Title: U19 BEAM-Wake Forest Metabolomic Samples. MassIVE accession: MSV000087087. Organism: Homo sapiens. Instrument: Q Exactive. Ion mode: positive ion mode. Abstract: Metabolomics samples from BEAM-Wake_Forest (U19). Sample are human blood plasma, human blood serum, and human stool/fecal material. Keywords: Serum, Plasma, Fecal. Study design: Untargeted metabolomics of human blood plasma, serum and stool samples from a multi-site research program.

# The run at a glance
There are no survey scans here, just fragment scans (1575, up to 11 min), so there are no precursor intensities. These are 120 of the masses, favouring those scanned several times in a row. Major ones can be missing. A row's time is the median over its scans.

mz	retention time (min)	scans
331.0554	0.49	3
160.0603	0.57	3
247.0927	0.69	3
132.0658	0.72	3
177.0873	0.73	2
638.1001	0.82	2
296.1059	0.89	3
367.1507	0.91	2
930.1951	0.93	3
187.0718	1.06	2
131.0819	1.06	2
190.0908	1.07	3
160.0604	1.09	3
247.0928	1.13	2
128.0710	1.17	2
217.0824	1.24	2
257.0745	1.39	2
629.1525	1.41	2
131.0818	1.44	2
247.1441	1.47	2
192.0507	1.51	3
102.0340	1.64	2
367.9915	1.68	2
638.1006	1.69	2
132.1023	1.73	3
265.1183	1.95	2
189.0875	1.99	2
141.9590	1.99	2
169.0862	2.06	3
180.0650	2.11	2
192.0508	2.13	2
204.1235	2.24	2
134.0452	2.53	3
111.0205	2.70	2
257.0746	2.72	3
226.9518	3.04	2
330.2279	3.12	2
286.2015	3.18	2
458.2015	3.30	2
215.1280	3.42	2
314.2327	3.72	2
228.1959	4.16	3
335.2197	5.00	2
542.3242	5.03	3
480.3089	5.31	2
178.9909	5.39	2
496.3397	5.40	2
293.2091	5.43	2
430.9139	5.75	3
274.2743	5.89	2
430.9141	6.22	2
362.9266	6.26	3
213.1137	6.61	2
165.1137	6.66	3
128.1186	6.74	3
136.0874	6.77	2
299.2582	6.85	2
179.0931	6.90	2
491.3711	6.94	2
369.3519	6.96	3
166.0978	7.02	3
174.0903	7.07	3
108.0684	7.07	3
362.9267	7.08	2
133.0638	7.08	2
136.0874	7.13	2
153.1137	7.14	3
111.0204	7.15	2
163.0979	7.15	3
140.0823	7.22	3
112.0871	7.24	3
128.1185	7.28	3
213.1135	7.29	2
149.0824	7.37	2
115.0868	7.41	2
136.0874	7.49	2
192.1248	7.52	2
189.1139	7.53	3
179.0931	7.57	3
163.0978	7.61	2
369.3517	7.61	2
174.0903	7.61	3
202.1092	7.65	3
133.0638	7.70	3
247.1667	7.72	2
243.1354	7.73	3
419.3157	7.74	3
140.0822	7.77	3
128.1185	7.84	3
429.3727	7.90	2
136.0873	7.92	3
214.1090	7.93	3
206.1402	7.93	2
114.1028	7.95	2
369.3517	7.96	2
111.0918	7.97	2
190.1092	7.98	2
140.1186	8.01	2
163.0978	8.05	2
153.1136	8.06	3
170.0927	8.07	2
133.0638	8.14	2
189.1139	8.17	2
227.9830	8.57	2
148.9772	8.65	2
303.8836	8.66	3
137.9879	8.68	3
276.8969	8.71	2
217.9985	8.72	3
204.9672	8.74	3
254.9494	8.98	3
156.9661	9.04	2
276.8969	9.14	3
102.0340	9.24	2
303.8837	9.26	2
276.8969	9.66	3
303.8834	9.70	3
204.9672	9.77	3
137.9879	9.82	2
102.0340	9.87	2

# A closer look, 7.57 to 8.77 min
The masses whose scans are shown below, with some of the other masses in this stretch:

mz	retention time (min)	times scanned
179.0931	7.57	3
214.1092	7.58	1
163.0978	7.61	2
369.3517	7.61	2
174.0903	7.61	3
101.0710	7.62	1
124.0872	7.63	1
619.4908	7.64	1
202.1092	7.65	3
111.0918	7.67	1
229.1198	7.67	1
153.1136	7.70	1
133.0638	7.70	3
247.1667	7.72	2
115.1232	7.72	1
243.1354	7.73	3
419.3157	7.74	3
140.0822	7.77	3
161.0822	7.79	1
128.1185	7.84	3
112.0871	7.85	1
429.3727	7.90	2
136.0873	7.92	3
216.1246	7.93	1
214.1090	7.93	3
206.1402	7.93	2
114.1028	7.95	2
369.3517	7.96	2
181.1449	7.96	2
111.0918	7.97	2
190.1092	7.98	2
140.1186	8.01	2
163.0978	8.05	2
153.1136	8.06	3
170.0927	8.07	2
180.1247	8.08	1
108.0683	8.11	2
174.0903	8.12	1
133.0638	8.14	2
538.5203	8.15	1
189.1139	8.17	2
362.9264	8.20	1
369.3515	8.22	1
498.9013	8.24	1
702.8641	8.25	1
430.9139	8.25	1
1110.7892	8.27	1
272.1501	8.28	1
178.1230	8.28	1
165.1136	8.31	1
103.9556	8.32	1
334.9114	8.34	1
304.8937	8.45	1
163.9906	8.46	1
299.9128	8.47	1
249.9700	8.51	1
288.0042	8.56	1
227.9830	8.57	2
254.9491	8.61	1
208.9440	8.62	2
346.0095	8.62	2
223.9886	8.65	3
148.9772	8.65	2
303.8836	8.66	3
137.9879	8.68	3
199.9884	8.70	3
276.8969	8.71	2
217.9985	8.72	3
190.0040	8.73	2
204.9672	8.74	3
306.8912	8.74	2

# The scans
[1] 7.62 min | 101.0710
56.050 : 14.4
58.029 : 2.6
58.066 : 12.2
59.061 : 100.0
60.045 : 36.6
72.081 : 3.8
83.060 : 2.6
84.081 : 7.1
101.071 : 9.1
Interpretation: The ion is C4H9N2O+. (p = 1.00).
Assigned peaks:
m/z 56.050 C3H6N+ loss of CH3NO
m/z 58.066 C3H8N+ loss of HNCO
m/z 59.061 C2H7N2+ loss of C2H2O
m/z 60.045 C2H6NO+ loss of C2H3N
m/z 101.071 C4H9N2O+ (precursor)

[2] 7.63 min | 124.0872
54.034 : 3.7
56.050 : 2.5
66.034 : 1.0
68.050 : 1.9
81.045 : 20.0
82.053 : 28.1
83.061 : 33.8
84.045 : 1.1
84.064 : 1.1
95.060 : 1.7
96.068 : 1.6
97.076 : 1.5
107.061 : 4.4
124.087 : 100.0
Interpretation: The ion is C6H10N3+. (p = 1.00).
Assigned peaks:
m/z 54.034 C3H4N+ loss of C3H6N2
m/z 56.050 C3H6N+ loss of C3H4N2
m/z 68.050 C4H6N+ loss of C2H4N2
m/z 81.045 C4H5N2+ loss of C2H5N
m/z 83.061 C4H7N2+ loss of C2H3N
m/z 95.060 C5H7N2+ loss of CH3N
m/z 97.076 C5H9N2+ loss of HCN
m/z 107.061 C6H7N2+ loss of NH3
m/z 124.087 C6H10N3+ (precursor)

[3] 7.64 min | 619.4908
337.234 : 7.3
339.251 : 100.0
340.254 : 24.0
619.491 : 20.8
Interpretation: The ion is C36H68NaO6+. This ion alone may not settle the call. (p = 0.90).
Assigned peaks:
m/z 339.251 C18H36NaO4+
m/z 619.491 C36H68NaO6+ (precursor)

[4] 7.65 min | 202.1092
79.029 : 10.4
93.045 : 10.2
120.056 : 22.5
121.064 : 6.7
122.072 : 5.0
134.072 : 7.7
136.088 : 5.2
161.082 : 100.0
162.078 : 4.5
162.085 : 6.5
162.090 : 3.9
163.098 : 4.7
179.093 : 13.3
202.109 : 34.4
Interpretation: The ion is C10H12N5+. (p = 0.99).
Assigned peaks:
m/z 79.029 C4H3N2+
m/z 93.045 C5H5N2+
m/z 120.056 C6H6N3+ loss of C4H6N2
m/z 122.072 C6H8N3+ loss of C4H4N2
m/z 134.072 C7H8N3+ loss of C3H4N2
m/z 136.088 C7H10N3+ loss of C3H2N2
m/z 161.082 C8H9N4+ loss of C2H3N
m/z 162.078 C7H8N5+ loss of C3H4
m/z 163.098 C8H11N4+ loss of C2HN
m/z 202.109 C10H12N5+ (precursor)

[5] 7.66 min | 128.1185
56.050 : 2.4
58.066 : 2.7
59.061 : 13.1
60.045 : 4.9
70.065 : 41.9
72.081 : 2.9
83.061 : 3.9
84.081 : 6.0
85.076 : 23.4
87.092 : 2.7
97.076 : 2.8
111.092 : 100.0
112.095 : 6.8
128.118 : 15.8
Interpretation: The ion is C6H14N3+. (p = 1.00).
Possible structures for C6H13N3 [M+H]+ (probability):
0.10 2-(2-methyl-4,5-dihydroimidazol-1-yl)ethanamine, CC1=NCCN1CCN
0.90 not listed
Assigned peaks:
m/z 59.061 C2H7N2+ loss of C4H7N
m/z 70.065 C4H8N+ loss of C2H6N2
m/z 84.081 C5H10N+ loss of CH4N2
m/z 85.076 C4H9N2+ loss of C2H5N
m/z 111.092 C6H11N2+ loss of NH3
m/z 128.118 C6H14N3+ (precursor)

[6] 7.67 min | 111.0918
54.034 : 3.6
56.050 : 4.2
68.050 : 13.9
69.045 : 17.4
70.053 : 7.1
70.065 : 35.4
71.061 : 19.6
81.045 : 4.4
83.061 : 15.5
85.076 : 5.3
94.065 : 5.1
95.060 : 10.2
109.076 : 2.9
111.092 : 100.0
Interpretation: The ion is C6H11N2+. (p = 1.00).
Assigned peaks:
m/z 54.034 C3H4N+ loss of C3H7N
m/z 56.050 C3H6N+ loss of C3H5N
m/z 68.050 C4H6N+ loss of C2H5N
m/z 69.045 C3H5N2+ loss of C3H6
m/z 70.065 C4H8N+ loss of C2H3N
m/z 71.061 C3H7N2+ loss of C3H4
m/z 81.045 C4H5N2+ loss of C2H6
m/z 83.061 C4H7N2+ loss of C2H4
m/z 85.076 C4H9N2+ loss of C2H2
m/z 94.065 C6H8N+ loss of NH3
m/z 95.060 C5H7N2+ loss of CH4
m/z 111.092 C6H11N2+ (precursor)

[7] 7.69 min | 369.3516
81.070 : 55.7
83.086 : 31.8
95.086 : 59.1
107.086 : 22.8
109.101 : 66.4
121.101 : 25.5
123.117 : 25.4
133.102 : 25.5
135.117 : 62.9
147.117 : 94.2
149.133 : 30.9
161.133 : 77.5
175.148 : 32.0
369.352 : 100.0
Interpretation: The ion is C27H45+. (p = 1.00).
Assigned peaks:
m/z 81.070 C6H9+
m/z 83.086 C6H11+
m/z 95.086 C7H11+
m/z 107.086 C8H11+
m/z 109.101 C8H13+
m/z 121.101 C9H13+
m/z 123.117 C9H15+
m/z 133.102 C10H13+
m/z 135.117 C10H15+
m/z 147.117 C11H15+
m/z 149.133 C11H17+
m/z 161.133 C12H17+
m/z 175.148 C13H19+
m/z 369.352 C27H45+ (precursor)

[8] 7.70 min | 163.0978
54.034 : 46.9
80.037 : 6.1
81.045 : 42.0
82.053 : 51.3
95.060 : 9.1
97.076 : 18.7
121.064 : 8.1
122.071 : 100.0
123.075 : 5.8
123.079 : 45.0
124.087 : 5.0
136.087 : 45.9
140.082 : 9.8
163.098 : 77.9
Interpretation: The ion is C8H11N4+. (p = 1.00).
Assigned peaks:
m/z 54.034 C3H4N+
m/z 81.045 C4H5N2+ loss of C4H6N2
m/z 95.060 C5H7N2+ loss of C3H4N2
m/z 97.076 C5H9N2+ loss of C3H2N2
m/z 122.071 C6H8N3+ loss of C2H3N
m/z 123.079 C6H9N3+•
m/z 124.087 C6H10N3+ loss of C2HN
m/z 136.087 C7H10N3+ loss of HCN
m/z 163.098 C8H11N4+ (precursor)

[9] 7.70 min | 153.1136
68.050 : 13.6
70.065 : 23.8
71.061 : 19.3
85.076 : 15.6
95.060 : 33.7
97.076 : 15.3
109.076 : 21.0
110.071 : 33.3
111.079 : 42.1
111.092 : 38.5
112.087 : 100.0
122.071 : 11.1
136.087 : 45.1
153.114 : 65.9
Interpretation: The ion is C7H13N4+. (p = 0.98).
Assigned peaks:
m/z 68.050 C4H6N+ loss of C3H7N3
m/z 70.065 C4H8N+ loss of C3H5N3
m/z 71.061 C3H7N2+ loss of C4H6N2
m/z 85.076 C4H9N2+ loss of C3H4N2
m/z 95.060 C5H7N2+ loss of C2H6N2
m/z 97.076 C5H9N2+ loss of C2H4N2
m/z 109.076 C6H9N2+ loss of CH4N2
m/z 110.071 C5H8N3+ loss of C2H5N
m/z 111.092 C6H11N2+ loss of CH2N2
m/z 112.087 C5H10N3+ loss of C2H3N
m/z 122.071 C6H8N3+ loss of CH5N
m/z 136.087 C7H10N3+ loss of NH3
m/z 153.114 C7H13N4+ (precursor)

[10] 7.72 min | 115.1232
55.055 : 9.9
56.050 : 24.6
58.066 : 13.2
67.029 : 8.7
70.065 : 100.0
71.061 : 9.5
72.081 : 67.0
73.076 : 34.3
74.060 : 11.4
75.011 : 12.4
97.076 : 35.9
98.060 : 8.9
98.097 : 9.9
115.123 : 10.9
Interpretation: C6H15N2+; most likely C6H14N2 as [M+H]+. No structure assigned. (p = 0.95).
Assigned peaks:
m/z 55.055 C4H7+ loss of C2H8N2
m/z 56.050 C3H6N+ loss of C3H9N
m/z 58.066 C3H8N+ loss of C3H7N
m/z 70.065 C4H8N+ loss of C2H7N
m/z 71.061 C3H7N2+ loss of C3H8
m/z 72.081 C4H10N+ loss of C2H5N
m/z 73.076 C3H9N2+ loss of C3H6
m/z 98.097 C6H12N+ loss of NH3
m/z 115.123 C6H15N2+ (precursor)

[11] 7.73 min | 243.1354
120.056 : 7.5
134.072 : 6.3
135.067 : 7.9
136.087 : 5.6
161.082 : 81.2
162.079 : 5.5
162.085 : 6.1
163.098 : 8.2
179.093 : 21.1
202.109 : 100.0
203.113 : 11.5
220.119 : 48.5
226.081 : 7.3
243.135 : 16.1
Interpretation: The ion is C12H15N6+. This ion alone may not settle the call. (p = 0.97).
Assigned peaks:
m/z 120.056 C6H6N3+
m/z 134.072 C7H8N3+
m/z 135.067 C6H7N4+
m/z 136.087 C7H10N3+
m/z 161.082 C8H9N4+ loss of C4H6N2
m/z 163.098 C8H11N4+ loss of C4H4N2
m/z 202.109 C10H12N5+ loss of C2H3N
m/z 243.135 C12H15N6+ (precursor)

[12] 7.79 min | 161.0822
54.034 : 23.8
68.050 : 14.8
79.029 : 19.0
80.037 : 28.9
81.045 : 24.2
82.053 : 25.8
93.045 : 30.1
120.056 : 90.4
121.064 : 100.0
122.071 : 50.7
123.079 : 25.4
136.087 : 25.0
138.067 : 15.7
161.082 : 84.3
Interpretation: The ion is C8H9N4+. (p = 1.00).
Assigned peaks:
m/z 54.034 C3H4N+
m/z 68.050 C4H6N+ loss of C4H3N3
m/z 79.029 C4H3N2+ loss of C4H6N2
m/z 80.037 C4H4N2+•
m/z 81.045 C4H5N2+ loss of C4H4N2
m/z 93.045 C5H5N2+ loss of C3H4N2
m/z 120.056 C6H6N3+ loss of C2H3N
m/z 121.064 C6H7N3+•
m/z 122.071 C6H8N3+ loss of C2HN
m/z 161.082 C8H9N4+ (precursor)

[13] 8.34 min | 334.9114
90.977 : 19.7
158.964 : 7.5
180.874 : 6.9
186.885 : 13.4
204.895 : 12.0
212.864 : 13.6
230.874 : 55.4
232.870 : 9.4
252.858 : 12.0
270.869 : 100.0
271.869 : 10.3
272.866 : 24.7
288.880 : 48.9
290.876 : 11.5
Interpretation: Likely inorganic or metal-containing ion. (p = 0.80)

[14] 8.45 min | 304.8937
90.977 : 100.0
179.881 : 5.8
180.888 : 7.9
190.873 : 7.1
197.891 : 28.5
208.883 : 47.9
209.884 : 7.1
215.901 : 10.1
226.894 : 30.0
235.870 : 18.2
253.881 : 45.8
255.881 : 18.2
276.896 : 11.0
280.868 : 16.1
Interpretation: Likely inorganic or metal-containing ion. (p = 0.80)

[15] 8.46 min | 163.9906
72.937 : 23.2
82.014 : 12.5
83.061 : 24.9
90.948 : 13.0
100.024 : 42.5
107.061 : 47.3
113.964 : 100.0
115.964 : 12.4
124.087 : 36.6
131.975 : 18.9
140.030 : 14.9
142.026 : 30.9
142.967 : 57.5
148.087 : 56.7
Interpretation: Probably not a sample metabolite as such: iron adduct ion, FeC5H6N3+. (p = 0.67)

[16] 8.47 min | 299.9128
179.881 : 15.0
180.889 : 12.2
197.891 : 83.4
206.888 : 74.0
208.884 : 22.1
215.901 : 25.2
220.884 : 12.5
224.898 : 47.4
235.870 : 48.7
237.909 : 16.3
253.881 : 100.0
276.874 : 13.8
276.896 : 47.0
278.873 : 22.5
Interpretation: Likely inorganic or metal-containing ion. (p = 0.80)

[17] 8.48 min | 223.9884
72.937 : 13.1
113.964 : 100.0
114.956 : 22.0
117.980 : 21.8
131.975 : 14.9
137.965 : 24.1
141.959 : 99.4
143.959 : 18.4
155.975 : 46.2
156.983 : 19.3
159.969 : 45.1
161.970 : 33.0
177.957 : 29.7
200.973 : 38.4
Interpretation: Likely inorganic or metal-containing ion. (p = 0.80)

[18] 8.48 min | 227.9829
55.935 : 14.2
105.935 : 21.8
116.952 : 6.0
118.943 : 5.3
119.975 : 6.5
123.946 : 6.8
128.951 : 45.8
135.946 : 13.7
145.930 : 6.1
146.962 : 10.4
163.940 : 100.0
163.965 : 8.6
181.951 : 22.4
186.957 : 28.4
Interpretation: Likely inorganic or metal-containing ion. (p = 0.80)

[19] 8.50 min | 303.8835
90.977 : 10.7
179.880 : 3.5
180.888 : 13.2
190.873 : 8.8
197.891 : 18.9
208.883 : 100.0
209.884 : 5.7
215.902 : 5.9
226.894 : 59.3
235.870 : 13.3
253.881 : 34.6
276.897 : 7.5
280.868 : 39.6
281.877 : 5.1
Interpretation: Likely inorganic or metal-containing ion. (p = 0.80)

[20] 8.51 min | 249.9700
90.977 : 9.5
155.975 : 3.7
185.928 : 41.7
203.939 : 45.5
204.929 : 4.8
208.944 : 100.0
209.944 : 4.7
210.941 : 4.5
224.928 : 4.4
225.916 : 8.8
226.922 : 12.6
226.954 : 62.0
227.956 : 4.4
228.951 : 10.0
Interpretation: Likely inorganic or metal-containing ion. (p = 0.80)

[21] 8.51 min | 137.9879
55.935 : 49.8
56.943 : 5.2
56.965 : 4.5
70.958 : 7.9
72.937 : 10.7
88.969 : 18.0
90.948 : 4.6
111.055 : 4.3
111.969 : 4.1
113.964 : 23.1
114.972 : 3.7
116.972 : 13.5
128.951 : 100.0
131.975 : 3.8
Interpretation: Likely inorganic or metal-containing ion. (p = 0.80)

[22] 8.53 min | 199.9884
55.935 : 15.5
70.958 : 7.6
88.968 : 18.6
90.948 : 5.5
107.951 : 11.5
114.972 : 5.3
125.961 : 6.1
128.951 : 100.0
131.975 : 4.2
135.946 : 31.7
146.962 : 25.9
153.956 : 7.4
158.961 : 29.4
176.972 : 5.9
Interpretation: Likely inorganic or metal-containing ion. (p = 0.80)

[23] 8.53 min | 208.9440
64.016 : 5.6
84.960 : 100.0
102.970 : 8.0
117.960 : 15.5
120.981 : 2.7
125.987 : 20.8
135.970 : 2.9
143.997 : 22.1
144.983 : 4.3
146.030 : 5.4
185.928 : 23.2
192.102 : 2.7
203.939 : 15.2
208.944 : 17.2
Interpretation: Likely inorganic or metal-containing ion. (p = 0.80)

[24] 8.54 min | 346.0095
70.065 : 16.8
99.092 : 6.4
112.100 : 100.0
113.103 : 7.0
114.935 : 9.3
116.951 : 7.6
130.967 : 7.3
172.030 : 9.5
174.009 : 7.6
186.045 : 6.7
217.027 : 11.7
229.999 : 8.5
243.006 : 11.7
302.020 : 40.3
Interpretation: Probably not a sample metabolite as such: iron adduct ion, FeC10H14N2O8+. A better scan would help confirm this. (p = 0.70)

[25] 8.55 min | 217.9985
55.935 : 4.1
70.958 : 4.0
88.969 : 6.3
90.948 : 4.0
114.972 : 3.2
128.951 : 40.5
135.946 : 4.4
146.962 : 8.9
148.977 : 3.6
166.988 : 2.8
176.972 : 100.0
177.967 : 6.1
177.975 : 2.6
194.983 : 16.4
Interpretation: Likely inorganic or metal-containing ion. (p = 0.80)

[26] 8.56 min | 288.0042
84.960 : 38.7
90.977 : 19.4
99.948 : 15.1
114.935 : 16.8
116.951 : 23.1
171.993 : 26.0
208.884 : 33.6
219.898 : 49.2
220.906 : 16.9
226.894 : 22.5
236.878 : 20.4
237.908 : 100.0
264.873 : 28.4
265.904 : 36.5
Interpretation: Likely inorganic or metal-containing ion. (p = 0.80)

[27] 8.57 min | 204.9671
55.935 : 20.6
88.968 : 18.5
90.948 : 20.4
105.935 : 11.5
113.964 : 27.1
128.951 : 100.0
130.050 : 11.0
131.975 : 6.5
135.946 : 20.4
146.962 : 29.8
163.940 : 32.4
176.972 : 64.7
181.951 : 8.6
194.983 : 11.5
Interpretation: Likely inorganic or metal-containing ion. (p = 0.80)

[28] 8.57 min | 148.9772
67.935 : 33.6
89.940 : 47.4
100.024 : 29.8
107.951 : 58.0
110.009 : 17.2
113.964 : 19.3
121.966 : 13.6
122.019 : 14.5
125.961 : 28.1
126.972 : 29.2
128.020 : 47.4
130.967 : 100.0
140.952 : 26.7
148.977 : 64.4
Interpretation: Likely inorganic or metal-containing ion. (p = 0.80)

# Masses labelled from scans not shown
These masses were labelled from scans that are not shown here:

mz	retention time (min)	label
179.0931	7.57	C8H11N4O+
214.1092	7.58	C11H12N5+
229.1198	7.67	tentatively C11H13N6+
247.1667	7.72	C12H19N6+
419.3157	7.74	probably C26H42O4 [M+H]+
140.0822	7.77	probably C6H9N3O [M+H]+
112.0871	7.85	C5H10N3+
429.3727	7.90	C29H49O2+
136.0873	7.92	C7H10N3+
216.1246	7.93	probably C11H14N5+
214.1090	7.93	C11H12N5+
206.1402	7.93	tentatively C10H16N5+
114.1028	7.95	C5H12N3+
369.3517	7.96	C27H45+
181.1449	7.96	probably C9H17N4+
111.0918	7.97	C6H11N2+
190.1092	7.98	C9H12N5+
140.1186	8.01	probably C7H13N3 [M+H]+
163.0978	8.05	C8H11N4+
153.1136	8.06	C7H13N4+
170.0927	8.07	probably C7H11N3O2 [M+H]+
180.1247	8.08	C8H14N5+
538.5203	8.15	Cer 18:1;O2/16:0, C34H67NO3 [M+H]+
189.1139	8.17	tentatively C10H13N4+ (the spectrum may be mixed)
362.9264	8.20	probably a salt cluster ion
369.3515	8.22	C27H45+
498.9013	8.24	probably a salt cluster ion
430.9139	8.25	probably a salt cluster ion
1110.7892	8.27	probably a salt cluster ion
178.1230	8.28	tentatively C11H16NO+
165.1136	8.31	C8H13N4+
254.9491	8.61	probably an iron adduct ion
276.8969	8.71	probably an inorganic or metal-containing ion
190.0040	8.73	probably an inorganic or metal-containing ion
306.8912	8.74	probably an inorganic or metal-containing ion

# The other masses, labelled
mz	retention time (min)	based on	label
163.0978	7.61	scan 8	C8H11N4+
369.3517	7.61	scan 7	C27H45+
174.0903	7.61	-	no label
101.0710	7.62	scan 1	C4H9N2O+
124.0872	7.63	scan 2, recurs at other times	C6H10N3+ (perhaps background, or a peak's tail)
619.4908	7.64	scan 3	probably C36H68NaO6+
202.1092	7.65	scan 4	C10H12N5+
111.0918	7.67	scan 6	C6H11N2+
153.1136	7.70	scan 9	C7H13N4+
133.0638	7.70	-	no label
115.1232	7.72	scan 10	probably C6H14N2 [M+H]+
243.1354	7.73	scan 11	probably C12H15N6+
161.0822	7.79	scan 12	C8H9N4+
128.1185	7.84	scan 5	C6H14N3+
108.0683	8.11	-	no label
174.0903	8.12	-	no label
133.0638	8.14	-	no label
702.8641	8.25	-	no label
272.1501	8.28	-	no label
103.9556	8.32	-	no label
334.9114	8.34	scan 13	probably an inorganic or metal-containing ion
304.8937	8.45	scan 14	probably an inorganic or metal-containing ion
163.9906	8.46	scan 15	probably an iron adduct ion
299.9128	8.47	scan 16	probably an inorganic or metal-containing ion
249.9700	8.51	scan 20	probably an inorganic or metal-containing ion
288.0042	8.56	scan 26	probably an inorganic or metal-containing ion
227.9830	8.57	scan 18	probably an inorganic or metal-containing ion
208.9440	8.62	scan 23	probably an inorganic or metal-containing ion
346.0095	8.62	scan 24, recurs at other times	probably an iron adduct ion (perhaps background, or a peak's tail)
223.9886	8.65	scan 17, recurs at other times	probably an inorganic or metal-containing ion (perhaps background, or a peak's tail)
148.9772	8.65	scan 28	probably an inorganic or metal-containing ion
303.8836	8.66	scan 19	probably an inorganic or metal-containing ion
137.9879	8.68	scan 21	probably an inorganic or metal-containing ion
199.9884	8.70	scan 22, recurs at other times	probably an inorganic or metal-containing ion (perhaps background, or a peak's tail)
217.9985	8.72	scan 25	probably an inorganic or metal-containing ion
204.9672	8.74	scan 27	probably an inorganic or metal-containing ion